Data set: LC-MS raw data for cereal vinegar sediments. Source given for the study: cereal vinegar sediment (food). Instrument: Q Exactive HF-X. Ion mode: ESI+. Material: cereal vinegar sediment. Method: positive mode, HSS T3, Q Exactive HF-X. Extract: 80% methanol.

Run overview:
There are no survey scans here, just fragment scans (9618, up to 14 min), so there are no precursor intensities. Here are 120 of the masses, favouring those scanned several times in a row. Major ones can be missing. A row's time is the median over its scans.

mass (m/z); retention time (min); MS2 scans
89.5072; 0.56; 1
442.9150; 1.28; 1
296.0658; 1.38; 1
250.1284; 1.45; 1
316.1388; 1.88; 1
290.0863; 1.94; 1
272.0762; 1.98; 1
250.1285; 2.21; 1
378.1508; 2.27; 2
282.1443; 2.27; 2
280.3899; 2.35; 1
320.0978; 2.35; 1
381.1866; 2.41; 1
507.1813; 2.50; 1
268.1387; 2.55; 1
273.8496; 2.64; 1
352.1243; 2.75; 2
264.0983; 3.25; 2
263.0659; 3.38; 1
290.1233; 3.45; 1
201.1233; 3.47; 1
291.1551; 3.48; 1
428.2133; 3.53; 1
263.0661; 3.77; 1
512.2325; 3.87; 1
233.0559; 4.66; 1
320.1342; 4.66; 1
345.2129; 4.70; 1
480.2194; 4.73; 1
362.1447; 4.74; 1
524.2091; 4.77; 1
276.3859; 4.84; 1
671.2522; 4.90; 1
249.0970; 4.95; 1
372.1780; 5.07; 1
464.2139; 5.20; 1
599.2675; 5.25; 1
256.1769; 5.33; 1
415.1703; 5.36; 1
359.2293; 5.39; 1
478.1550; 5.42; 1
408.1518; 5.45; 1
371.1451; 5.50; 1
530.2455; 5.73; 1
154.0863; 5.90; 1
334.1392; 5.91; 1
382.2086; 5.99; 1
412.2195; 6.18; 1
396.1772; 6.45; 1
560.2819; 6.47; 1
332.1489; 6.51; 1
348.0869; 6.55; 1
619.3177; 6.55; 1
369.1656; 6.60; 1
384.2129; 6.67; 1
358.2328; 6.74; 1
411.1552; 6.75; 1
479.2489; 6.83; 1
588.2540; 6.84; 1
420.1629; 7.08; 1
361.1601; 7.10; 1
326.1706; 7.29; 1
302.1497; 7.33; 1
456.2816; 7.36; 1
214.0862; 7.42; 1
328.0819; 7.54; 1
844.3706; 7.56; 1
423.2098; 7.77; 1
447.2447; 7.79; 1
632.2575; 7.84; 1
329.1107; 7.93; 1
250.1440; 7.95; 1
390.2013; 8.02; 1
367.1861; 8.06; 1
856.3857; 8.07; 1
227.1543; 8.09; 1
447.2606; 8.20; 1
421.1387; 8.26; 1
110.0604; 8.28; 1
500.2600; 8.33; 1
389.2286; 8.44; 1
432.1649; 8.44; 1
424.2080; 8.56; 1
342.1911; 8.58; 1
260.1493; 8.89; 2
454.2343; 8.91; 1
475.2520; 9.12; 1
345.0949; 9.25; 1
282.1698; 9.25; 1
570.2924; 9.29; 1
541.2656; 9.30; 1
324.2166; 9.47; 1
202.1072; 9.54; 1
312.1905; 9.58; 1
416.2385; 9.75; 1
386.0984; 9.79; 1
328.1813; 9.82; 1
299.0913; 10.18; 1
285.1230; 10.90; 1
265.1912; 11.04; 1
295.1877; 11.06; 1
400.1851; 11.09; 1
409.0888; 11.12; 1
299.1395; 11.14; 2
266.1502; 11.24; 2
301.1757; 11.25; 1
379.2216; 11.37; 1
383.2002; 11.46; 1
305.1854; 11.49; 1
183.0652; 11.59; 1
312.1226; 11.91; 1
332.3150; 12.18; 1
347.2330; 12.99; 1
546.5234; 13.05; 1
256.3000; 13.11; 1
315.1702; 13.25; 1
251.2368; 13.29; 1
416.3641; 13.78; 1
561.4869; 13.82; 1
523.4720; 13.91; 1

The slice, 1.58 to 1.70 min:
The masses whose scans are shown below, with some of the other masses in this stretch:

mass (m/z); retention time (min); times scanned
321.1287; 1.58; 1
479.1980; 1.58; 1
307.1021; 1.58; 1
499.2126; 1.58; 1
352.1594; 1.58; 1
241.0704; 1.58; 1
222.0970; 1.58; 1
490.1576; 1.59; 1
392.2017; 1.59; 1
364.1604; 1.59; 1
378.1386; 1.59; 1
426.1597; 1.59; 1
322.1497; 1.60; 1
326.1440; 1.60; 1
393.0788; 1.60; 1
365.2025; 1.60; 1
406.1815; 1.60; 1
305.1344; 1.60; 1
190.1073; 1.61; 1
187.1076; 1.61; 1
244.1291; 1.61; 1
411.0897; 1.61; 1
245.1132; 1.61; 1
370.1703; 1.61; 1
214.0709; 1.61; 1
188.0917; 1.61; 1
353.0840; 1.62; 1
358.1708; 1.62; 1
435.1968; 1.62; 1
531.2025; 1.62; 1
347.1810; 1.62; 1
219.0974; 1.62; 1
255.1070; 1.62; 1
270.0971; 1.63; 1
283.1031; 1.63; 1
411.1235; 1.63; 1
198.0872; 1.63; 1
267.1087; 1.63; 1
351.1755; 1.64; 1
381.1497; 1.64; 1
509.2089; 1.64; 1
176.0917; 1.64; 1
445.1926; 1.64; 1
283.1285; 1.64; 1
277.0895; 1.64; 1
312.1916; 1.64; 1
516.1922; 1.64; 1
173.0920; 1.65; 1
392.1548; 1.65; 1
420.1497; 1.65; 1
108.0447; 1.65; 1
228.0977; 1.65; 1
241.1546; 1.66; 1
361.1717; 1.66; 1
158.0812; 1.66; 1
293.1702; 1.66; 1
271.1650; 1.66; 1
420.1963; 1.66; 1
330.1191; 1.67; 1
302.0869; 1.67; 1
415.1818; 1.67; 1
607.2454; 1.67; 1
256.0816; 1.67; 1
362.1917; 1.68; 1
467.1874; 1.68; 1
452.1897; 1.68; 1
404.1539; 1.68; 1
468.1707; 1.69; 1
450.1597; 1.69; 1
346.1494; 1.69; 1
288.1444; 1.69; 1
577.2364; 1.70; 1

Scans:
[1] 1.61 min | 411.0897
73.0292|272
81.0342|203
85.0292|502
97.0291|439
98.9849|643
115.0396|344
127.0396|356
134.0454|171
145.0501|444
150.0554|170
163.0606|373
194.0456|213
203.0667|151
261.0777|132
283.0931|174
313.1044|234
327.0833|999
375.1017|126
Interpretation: Small ions: 127.0396 C6H7O3+, 115.0396 C5H7O3+, 97.0291 C5H5O2+, 85.0292 C4H5O2+, 81.0342 C5H5O+, 73.0292 C3H5O2+. No formula scored well. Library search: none.

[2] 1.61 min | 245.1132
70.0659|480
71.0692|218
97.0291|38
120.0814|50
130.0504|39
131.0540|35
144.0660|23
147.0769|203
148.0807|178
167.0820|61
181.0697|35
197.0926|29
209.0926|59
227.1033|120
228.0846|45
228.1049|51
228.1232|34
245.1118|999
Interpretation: Mass differences fit H2O to 227.1033, 2 H2O to 209.0926. Small ions: 167.0820 C8H11N2O2+, 147.0769 C5H11N2O3+, 130.0504 C5H8NO3+, 120.0814 C8H10N+, 97.0291 C5H5O2+, 70.0659 C4H8N+. Commonly read as 70.0659 (proline immonium), though other structures fit. No formula scored well. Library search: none.

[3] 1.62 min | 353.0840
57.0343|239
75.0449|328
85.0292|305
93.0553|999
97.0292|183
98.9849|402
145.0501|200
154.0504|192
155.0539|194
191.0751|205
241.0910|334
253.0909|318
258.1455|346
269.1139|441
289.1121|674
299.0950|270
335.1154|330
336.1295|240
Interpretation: Ion formula probably C14H18NaO9+.

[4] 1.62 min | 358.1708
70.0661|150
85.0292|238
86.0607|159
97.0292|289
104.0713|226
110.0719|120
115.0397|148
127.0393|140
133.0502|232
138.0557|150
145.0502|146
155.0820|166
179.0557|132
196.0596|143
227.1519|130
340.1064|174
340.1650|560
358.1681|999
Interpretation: Small ions: 155.0820 C7H11N2O2+, 145.0502 C6H9O4+, 138.0557 C7H8NO2+, 133.0502 C5H9O4+, 127.0393 C6H7O3+, 115.0397 C5H7O3+, 110.0719 C5H8N3+, 104.0713 C4H10NO2+, 97.0292 C5H5O2+, 86.0607 C4H8NO+, 85.0292 C4H5O2+. Commonly read as 110.0719 (histidine immonium), though other structures fit. No formula scored well. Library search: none.

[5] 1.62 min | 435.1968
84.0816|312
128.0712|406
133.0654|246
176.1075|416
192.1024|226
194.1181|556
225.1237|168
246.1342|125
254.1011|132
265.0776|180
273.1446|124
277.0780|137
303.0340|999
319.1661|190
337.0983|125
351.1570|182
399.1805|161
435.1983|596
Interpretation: Ion formula probably C18H31N2O10+. Another ion of the same compound would help confirm this. (p = 0.78).
Peak formulas, by exact mass: 435.1983 = C18H31N2O10+ precursor; 351.1570 = C17H23N2O6+; 319.1661 = C17H23N2O4+; 246.1342 = C11H20NO5+; 225.1237 = C11H17N2O3+; 194.1181 = C11H16NO2+; 192.1024 = C11H14NO2+; 176.1075 = C11H14NO+; 133.0654 = C9H9O+; 128.0712 = C6H10NO2+; 84.0816 = C5H10N+

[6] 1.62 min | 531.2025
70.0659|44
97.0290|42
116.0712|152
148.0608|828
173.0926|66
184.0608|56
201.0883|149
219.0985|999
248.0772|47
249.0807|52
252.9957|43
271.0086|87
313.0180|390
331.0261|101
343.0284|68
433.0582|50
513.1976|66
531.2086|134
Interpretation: Ion formula probably C19H35N2O15+. (p = 0.53).
Peak formulas, by exact mass: 531.2086 = C19H35N2O15+ precursor; 343.0284 = C8H11N2O13+; 331.0261 = C7H11N2O13+; 252.9957 = C5H5N2O10+; 248.0772 = C9H14NO7+; 219.0985 = C8H15N2O5+; 201.0883 = C8H13N2O4+; 184.0608 = C8H10NO4+; 173.0926 = C7H13N2O3+; 148.0608 = C5H10NO4+; 116.0712 = C5H10NO2+; 97.0290 = C5H5O2+; 70.0659 = C4H8N+

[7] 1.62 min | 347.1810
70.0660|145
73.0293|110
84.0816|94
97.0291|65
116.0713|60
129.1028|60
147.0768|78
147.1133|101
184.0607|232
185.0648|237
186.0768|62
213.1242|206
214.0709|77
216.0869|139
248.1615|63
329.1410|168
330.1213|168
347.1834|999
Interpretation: Small ions: 147.1133 C6H15N2O2+, 147.0768 C5H11N2O3+, 129.1028 C6H13N2O+, 116.0713 C5H10NO2+, 97.0291 C5H5O2+, 84.0816 C5H10N+, 73.0293 C3H5O2+, 70.0660 C4H8N+. Commonly read as 84.0816 (lysine or pipecolate immonium), 70.0660 (proline immonium), though other structures fit. No formula scored well. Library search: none.

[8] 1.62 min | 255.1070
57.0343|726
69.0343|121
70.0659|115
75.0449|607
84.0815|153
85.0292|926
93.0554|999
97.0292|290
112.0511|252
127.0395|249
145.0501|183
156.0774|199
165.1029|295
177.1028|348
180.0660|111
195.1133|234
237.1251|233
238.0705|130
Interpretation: Mass differences fit C6H10O5 to 93.0554, C6H12O6 to 75.0449. Small ions: 156.0774 C6H10N3O2+, 127.0395 C6H7O3+, 112.0511 C4H6N3O+, 97.0292 C5H5O2+, 93.0554 C3H9O3+, 85.0292 C4H5O2+, 75.0449 C3H7O2+, 70.0659 C4H8N+, 69.0343 C4H5O+, 57.0343 C3H5O+. No formula scored well. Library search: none.

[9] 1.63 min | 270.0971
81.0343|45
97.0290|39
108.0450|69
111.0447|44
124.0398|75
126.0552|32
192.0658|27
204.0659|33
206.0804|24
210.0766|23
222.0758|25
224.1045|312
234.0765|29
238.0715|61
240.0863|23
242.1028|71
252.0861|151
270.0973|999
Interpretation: The ion is C12H16NO6+. (p = 0.90).
Peak formulas, by exact mass: 270.0973 = C12H16NO6+ precursor; 242.1028 = C11H16NO5+ (CO lost); 238.0715 = C11H12NO5+ (CH4O lost); 234.0765 = C12H12NO4+ (2 H2O lost); 210.0766 = C10H12NO4+ (C2H4O2 lost); 204.0659 = C11H10NO3+; 192.0658 = C10H10NO3+ (C2H6O3 lost); 126.0552 = C6H8NO2+; 124.0398 = C6H6NO2+; 111.0447 = C6H7O2+; 108.0450 = C6H6NO+; 97.0290 = C5H5O2+; 81.0343 = C5H5O+

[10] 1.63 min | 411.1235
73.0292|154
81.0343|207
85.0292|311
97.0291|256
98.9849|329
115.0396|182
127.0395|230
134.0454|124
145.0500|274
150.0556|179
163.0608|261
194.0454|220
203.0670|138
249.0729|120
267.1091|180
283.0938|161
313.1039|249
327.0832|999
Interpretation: Mass differences fit C6H10O5 to 249.0729. Small ions: 163.0608 C6H11O5+, 127.0395 C6H7O3+, 115.0396 C5H7O3+, 97.0291 C5H5O2+, 85.0292 C4H5O2+, 81.0343 C5H5O+, 73.0292 C3H5O2+. Commonly read as 163.0608 (hexose oxonium), though other structures fit. No formula scored well. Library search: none.

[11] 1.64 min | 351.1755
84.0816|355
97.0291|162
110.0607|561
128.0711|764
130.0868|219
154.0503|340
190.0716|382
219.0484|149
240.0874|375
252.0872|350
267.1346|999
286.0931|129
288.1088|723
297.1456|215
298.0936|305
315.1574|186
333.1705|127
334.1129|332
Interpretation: Ion C14H27N2O8+, likely [M+H]+ of C14H26N2O8; structure open. (p = 0.82).
Peak formulas, by exact mass: 315.1574 = C14H23N2O6+ (2 H2O lost); 297.1456 = C14H21N2O5+ (3 H2O lost); 288.1088 = C12H18NO7+; 267.1346 = C13H19N2O4+; 252.0872 = C12H14NO5+; 240.0874 = C11H14NO5+; 190.0716 = C7H12NO5+; 154.0503 = C7H8NO3+; 130.0868 = C6H12NO2+; 128.0711 = C6H10NO2+; 110.0607 = C6H8NO+; 97.0291 = C5H5O2+; 84.0816 = C5H10N+

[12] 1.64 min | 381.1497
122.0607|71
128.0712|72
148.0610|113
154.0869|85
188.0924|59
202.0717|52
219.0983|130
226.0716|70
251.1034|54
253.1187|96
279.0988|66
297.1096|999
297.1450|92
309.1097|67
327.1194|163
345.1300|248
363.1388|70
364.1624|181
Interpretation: Ion formula probably C14H25N2O10+. Another ion of the same compound would help confirm this. (p = 0.83).
Peak formulas, by exact mass: 345.1300 = C14H21N2O8+ (2 H2O lost); 327.1194 = C14H19N2O7+ (3 H2O lost); 309.1097 = C14H17N2O6+; 297.1096 = C13H17N2O6+; 279.0988 = C13H15N2O5+; 253.1187 = C12H17N2O4+; 251.1034 = C12H15N2O4+; 219.0983 = C8H15N2O5+; 202.0717 = C8H12NO5+; 188.0924 = C8H14NO4+; 154.0869 = C8H12NO2+; 148.0610 = C5H10NO4+; 128.0712 = C6H10NO2+; 122.0607 = C7H8NO+

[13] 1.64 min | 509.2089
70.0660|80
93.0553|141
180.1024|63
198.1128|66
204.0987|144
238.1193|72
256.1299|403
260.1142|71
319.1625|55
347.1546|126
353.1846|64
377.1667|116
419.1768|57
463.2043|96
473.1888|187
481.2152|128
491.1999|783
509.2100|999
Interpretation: Mass differences fit H2O to 491.1999, CO to 481.2152, 2 H2O to 473.1888, CH2O2 to 463.2043. Small ions: 93.0553 C3H9O3+, 70.0660 C4H8N+. Ranked ion formulas (unconfirmed): C19H33N4O12+, score 0.39. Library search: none.

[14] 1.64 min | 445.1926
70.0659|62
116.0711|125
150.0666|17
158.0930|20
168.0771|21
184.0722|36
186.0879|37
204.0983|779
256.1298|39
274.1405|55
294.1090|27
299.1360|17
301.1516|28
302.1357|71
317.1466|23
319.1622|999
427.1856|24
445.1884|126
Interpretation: Ion C18H29N4O9+, likely [M+H]+ of C18H28N4O9; structure open. (p = 0.77).
Peak formulas, by exact mass: 319.1622 = C12H23N4O6+; 302.1357 = C12H20N3O6+; 274.1405 = C11H20N3O5+; 204.0983 = C7H14N3O4+; 116.0711 = C5H10NO2+; 70.0659 = C4H8N+

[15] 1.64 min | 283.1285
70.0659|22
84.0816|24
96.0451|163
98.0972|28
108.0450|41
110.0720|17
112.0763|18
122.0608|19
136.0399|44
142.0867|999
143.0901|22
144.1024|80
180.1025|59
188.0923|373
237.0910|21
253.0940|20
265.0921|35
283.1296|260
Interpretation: Ion formula probably C13H19N2O5+. (p = 0.63).
Peak formulas, by exact mass: 283.1296 = C13H19N2O5+ precursor; 188.0923 = C8H14NO4+ (C5H5NO lost); 180.1025 = C10H14NO2+; 144.1024 = C7H14NO2+; 142.0867 = C7H12NO2+; 136.0399 = C7H6NO2+; 108.0450 = C6H6NO+; 96.0451 = C5H6NO+

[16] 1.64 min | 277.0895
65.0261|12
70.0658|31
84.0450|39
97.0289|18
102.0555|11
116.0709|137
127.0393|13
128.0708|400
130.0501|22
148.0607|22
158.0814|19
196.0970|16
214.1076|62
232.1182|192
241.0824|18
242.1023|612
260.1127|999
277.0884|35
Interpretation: The ion is C9H18NaO8+. Another ion of the same compound would help confirm this. Some main peaks are unassigned, so the spectrum may be mixed.

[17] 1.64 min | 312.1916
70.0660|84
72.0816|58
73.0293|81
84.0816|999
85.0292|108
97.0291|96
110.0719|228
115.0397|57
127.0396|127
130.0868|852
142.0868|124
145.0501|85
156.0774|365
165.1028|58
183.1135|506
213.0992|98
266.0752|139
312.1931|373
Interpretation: Ion formula probably C15H26N3O4+. (p = 0.56).
Peak formulas, by exact mass: 312.1931 = C15H26N3O4+ precursor; 183.1135 = C9H15N2O2+; 165.1028 = C9H13N2O+; 156.0774 = C6H10N3O2+; 145.0501 = C6H9O4+; 142.0868 = C7H12NO2+; 130.0868 = C6H12NO2+; 127.0396 = C6H7O3+; 115.0397 = C5H7O3+; 110.0719 = C5H8N3+; 97.0291 = C5H5O2+; 85.0292 = C4H5O2+; 84.0816 = C5H10N+; 73.0293 = C3H5O2+; 72.0816 = C4H10N+; 70.0660 = C4H8N+

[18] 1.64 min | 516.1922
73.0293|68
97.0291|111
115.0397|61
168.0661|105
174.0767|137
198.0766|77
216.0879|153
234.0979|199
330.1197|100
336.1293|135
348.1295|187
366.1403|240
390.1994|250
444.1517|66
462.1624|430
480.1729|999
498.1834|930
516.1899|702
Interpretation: Mass differences fit H2O to 498.1834, 2 H2O to 480.1729, 3 H2O to 462.1624, C6H12O6 to 336.1293. Small ions: 168.0661 C8H10NO3+, 115.0397 C5H7O3+, 97.0291 C5H5O2+, 73.0293 C3H5O2+. No formula scored well. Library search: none.

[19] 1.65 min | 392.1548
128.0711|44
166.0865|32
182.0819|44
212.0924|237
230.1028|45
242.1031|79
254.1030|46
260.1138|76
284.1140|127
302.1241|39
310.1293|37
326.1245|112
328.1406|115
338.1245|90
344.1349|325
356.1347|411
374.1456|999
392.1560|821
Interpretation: Ion formula probably C16H26NO10+. A better scan would help confirm this. (p = 0.78).
Peak formulas, by exact mass: 392.1560 = C16H26NO10+ precursor; 374.1456 = C16H24NO9+ (H2O lost); 356.1347 = C16H22NO8+ (2 H2O lost); 344.1349 = C15H22NO8+ (CH4O2 lost); 338.1245 = C16H20NO7+ (3 H2O lost); 328.1406 = C15H22NO7+ (CH2O2 + H2O lost); 326.1245 = C15H20NO7+; 284.1140 = C13H18NO6+; 260.1138 = C11H18NO6+; 254.1030 = C12H16NO5+; 242.1031 = C11H16NO5+; 230.1028 = C10H16NO5+; 212.0924 = C10H14NO4+; 182.0819 = C9H12NO3+; 128.0711 = C6H10NO2+

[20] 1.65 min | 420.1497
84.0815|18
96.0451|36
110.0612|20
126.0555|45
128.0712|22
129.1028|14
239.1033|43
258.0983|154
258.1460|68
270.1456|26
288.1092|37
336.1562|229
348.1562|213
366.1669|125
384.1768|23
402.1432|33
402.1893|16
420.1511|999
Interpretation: Mass differences fit C5H8O4 to 288.1092, C6H10O5 to 258.0983, C12H20O10 to 96.0451. Small ions: 129.1028 C6H13N2O+, 128.0712 C6H10NO2+, 126.0555 C6H8NO2+, 110.0612 C6H8NO+, 96.0451 C5H6NO+, 84.0815 C5H10N+. No formula scored well. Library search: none.

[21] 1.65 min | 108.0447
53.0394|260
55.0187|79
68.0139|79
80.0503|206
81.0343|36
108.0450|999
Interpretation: Ion formula probably C6H6NO+. (p = 0.86).
Chance of each structure for C6H7NO2 [M+H-H2O]+: 3-amino-4-hydroxycyclohexa-2,5-dien-1-one, NC1=CC(=O)C=CC1O 17%; 6-(hydroxymethyl)pyridin-3-ol, OCc1ccc(O)cn1 7%; 2-(hydroxymethyl)-3H-pyridin-4-one, O=C1C=CN=C(CO)C1 5%; other 71%
Peak formulas, by exact mass: 108.0450 = C6H6NO+ precursor; 81.0343 = C5H5O+ (HCN lost); 80.0503 = C5H6N+ (CO lost); 68.0139 = C3H2NO+ (C3H4 lost); 55.0187 = C3H3O+ (C3H3N lost); 53.0394 = C4H5+ (C2HNO lost)

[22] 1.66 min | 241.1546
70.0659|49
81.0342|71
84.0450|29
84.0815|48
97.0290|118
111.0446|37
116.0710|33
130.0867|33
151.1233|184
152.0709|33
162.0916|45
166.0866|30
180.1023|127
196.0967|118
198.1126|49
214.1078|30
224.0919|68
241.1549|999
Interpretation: Ion formula probably C12H21N2O3+. (p = 0.72).
Peak formulas, by exact mass: 241.1549 = C12H21N2O3+ precursor; 198.1126 = C10H16NO3+ (C2H5N lost); 180.1023 = C10H14NO2+ (C2H7NO lost); 166.0866 = C9H12NO2+ (C3H9NO lost); 162.0916 = C10H12NO+; 152.0709 = C8H10NO2+ (C4H11NO lost); 151.1233 = C9H15N2+ (C3H6O3 lost); 130.0867 = C6H12NO2+; 116.0710 = C5H10NO2+; 111.0446 = C6H7O2+; 97.0290 = C5H5O2+; 84.0815 = C5H10N+; 84.0450 = C4H6NO+; 81.0342 = C5H5O+; 70.0659 = C4H8N+

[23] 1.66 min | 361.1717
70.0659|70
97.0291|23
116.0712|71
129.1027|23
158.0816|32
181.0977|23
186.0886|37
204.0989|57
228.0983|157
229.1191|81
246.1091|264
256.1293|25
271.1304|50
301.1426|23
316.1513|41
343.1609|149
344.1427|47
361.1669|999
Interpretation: Mass differences fit CH3NO to 316.1513. Small ions: 158.0816 C7H12NO3+, 129.1027 C6H13N2O+, 116.0712 C5H10NO2+, 97.0291 C5H5O2+, 70.0659 C4H8N+. Commonly read as 70.0659 (proline immonium), though other structures fit. No formula scored well. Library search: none.

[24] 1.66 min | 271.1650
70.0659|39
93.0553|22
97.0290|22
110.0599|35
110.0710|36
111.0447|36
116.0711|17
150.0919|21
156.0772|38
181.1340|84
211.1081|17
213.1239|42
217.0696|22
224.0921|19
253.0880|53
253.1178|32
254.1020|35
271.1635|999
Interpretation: Small ions: 150.0919 C9H12NO+, 116.0711 C5H10NO2+, 111.0447 C6H7O2+, 97.0290 C5H5O2+, 93.0553 C3H9O3+, 70.0659 C4H8N+. Commonly read as 70.0659 (proline immonium), though other structures fit. No formula scored well. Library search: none.

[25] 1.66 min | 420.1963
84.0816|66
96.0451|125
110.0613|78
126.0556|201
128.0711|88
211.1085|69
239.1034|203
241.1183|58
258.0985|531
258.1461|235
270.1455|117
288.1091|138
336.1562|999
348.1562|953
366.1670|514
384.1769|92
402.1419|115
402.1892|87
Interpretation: Mass differences fit 3 H2O to 366.1670. Small ions: 128.0711 C6H10NO2+, 126.0556 C6H8NO2+, 96.0451 C5H6NO+, 84.0816 C5H10N+. No formula scored well. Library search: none.

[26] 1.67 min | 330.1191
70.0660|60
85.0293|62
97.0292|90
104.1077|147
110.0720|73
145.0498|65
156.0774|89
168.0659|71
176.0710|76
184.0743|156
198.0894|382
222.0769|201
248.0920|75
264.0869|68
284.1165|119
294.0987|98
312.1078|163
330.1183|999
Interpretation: Mass differences fit 2 H2O to 294.0987. Small ions: 156.0774 C6H10N3O2+, 110.0720 C5H8N3+, 104.1077 C5H14NO+, 97.0292 C5H5O2+, 85.0293 C4H5O2+, 70.0660 C4H8N+. Commonly read as 110.0720 (histidine immonium), 104.1077 (choline), 70.0660 (proline immonium), though other structures fit. No formula scored well. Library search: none.

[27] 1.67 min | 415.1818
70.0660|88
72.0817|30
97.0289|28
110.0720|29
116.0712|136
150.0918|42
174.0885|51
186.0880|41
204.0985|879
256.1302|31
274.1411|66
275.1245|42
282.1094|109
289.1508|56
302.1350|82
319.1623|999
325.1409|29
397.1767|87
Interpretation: Small ions: 116.0712 C5H10NO2+, 70.0660 C4H8N+. Ranked ion formulas (unconfirmed): C17H27N4O8+, score 0.22. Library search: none.

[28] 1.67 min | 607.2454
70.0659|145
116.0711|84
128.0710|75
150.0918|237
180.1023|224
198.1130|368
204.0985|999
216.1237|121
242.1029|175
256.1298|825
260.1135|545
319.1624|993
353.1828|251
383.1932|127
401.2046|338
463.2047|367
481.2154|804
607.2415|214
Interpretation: Ranked ion formulas (unconfirmed): C24H39N4O14+, score 0.69. The first would be C24H38N4O14 as [M+H]+. Assuming C24H39N4O14+: fragment formulas: 481.2154 C18H33N4O11+, 319.1624 C12H23N4O6+, 260.1135 C11H18NO6+, 256.1298 C11H18N3O4+, 242.1029 C11H16NO5+, 216.1237 C10H18NO4+, 204.0985 C7H14N3O4+, 198.1130 C10H16NO3+, 180.1023 C10H14NO2+, 150.0918 C9H12NO+, 128.0710 C6H10NO2+, 116.0711 C5H10NO2+, 70.0659 C4H8N+. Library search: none.

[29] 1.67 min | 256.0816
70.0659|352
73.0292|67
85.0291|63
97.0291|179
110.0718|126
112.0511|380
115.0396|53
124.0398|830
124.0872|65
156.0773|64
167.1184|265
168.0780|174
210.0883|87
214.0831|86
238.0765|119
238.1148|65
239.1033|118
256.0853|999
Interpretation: Mass differences fit C5H8O4 to 124.0398. Small ions: 124.0872 C6H10N3+, 124.0398 C6H6NO2+, 115.0396 C5H7O3+, 112.0511 C4H6N3O+, 110.0718 C5H8N3+, 97.0291 C5H5O2+, 85.0291 C4H5O2+, 73.0292 C3H5O2+, 70.0659 C4H8N+. Commonly read as 110.0718 (histidine immonium), 70.0659 (proline immonium), though other structures fit. No formula scored well. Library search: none.

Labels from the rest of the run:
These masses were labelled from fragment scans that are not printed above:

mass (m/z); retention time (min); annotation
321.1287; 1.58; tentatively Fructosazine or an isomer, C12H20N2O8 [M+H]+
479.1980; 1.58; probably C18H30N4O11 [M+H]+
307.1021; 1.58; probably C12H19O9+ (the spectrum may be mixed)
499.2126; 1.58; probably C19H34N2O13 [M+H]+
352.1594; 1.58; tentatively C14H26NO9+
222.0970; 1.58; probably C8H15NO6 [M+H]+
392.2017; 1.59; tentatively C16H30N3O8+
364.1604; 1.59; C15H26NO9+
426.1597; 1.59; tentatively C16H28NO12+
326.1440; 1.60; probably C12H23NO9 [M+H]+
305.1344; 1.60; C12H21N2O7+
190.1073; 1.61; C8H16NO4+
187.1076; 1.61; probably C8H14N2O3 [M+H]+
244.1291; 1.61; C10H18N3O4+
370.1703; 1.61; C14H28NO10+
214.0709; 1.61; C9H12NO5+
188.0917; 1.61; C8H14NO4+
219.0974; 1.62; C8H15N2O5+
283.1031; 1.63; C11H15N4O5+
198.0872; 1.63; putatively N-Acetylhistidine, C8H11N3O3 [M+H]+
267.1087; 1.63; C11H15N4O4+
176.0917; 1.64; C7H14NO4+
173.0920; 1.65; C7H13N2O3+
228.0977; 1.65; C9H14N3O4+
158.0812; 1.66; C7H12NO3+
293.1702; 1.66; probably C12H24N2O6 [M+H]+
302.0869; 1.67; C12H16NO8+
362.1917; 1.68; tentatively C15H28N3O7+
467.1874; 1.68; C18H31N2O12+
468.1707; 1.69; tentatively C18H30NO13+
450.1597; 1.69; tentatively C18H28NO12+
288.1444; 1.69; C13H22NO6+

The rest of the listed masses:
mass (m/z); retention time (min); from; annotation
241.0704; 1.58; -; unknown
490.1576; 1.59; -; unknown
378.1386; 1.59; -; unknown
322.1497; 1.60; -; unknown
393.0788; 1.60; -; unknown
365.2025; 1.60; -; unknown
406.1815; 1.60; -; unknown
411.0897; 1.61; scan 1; unknown
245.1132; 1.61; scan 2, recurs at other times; unknown (perhaps background, or a peak's tail)
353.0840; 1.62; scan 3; tentatively C14H18NaO9+
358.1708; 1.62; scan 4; unknown
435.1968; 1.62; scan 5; tentatively C18H31N2O10+
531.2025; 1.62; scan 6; tentatively C19H35N2O15+
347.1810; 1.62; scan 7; unknown
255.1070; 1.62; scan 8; unknown
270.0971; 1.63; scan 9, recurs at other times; C12H16NO6+ (perhaps background, or a peak's tail)
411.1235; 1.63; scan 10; unknown
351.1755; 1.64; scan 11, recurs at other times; probably C14H26N2O8 [M+H]+ (perhaps background, or a peak's tail)
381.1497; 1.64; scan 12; tentatively C14H25N2O10+
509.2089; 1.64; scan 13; unknown
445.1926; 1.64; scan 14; probably C18H28N4O9 [M+H]+
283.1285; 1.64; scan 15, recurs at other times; tentatively C13H19N2O5+ (perhaps background, or a peak's tail)
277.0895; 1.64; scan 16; probably C9H18NaO8+ (the spectrum may be mixed)
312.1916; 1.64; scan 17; tentatively C15H26N3O4+
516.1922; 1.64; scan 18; unknown
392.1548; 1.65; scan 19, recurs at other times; tentatively C16H26NO10+ (perhaps background, or a peak's tail)
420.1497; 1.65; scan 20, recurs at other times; unknown (perhaps background, or a peak's tail)
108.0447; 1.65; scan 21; tentatively C6H6NO+
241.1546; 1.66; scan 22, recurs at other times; tentatively C12H21N2O3+ (perhaps background, or a peak's tail)
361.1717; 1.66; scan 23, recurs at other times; unknown (perhaps background, or a peak's tail)
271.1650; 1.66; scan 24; unknown
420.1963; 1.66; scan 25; unknown
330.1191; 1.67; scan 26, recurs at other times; unknown (perhaps background, or a peak's tail)
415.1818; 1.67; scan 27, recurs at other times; unknown (perhaps background, or a peak's tail)
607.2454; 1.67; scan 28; unknown
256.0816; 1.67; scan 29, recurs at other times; unknown (perhaps background, or a peak's tail)
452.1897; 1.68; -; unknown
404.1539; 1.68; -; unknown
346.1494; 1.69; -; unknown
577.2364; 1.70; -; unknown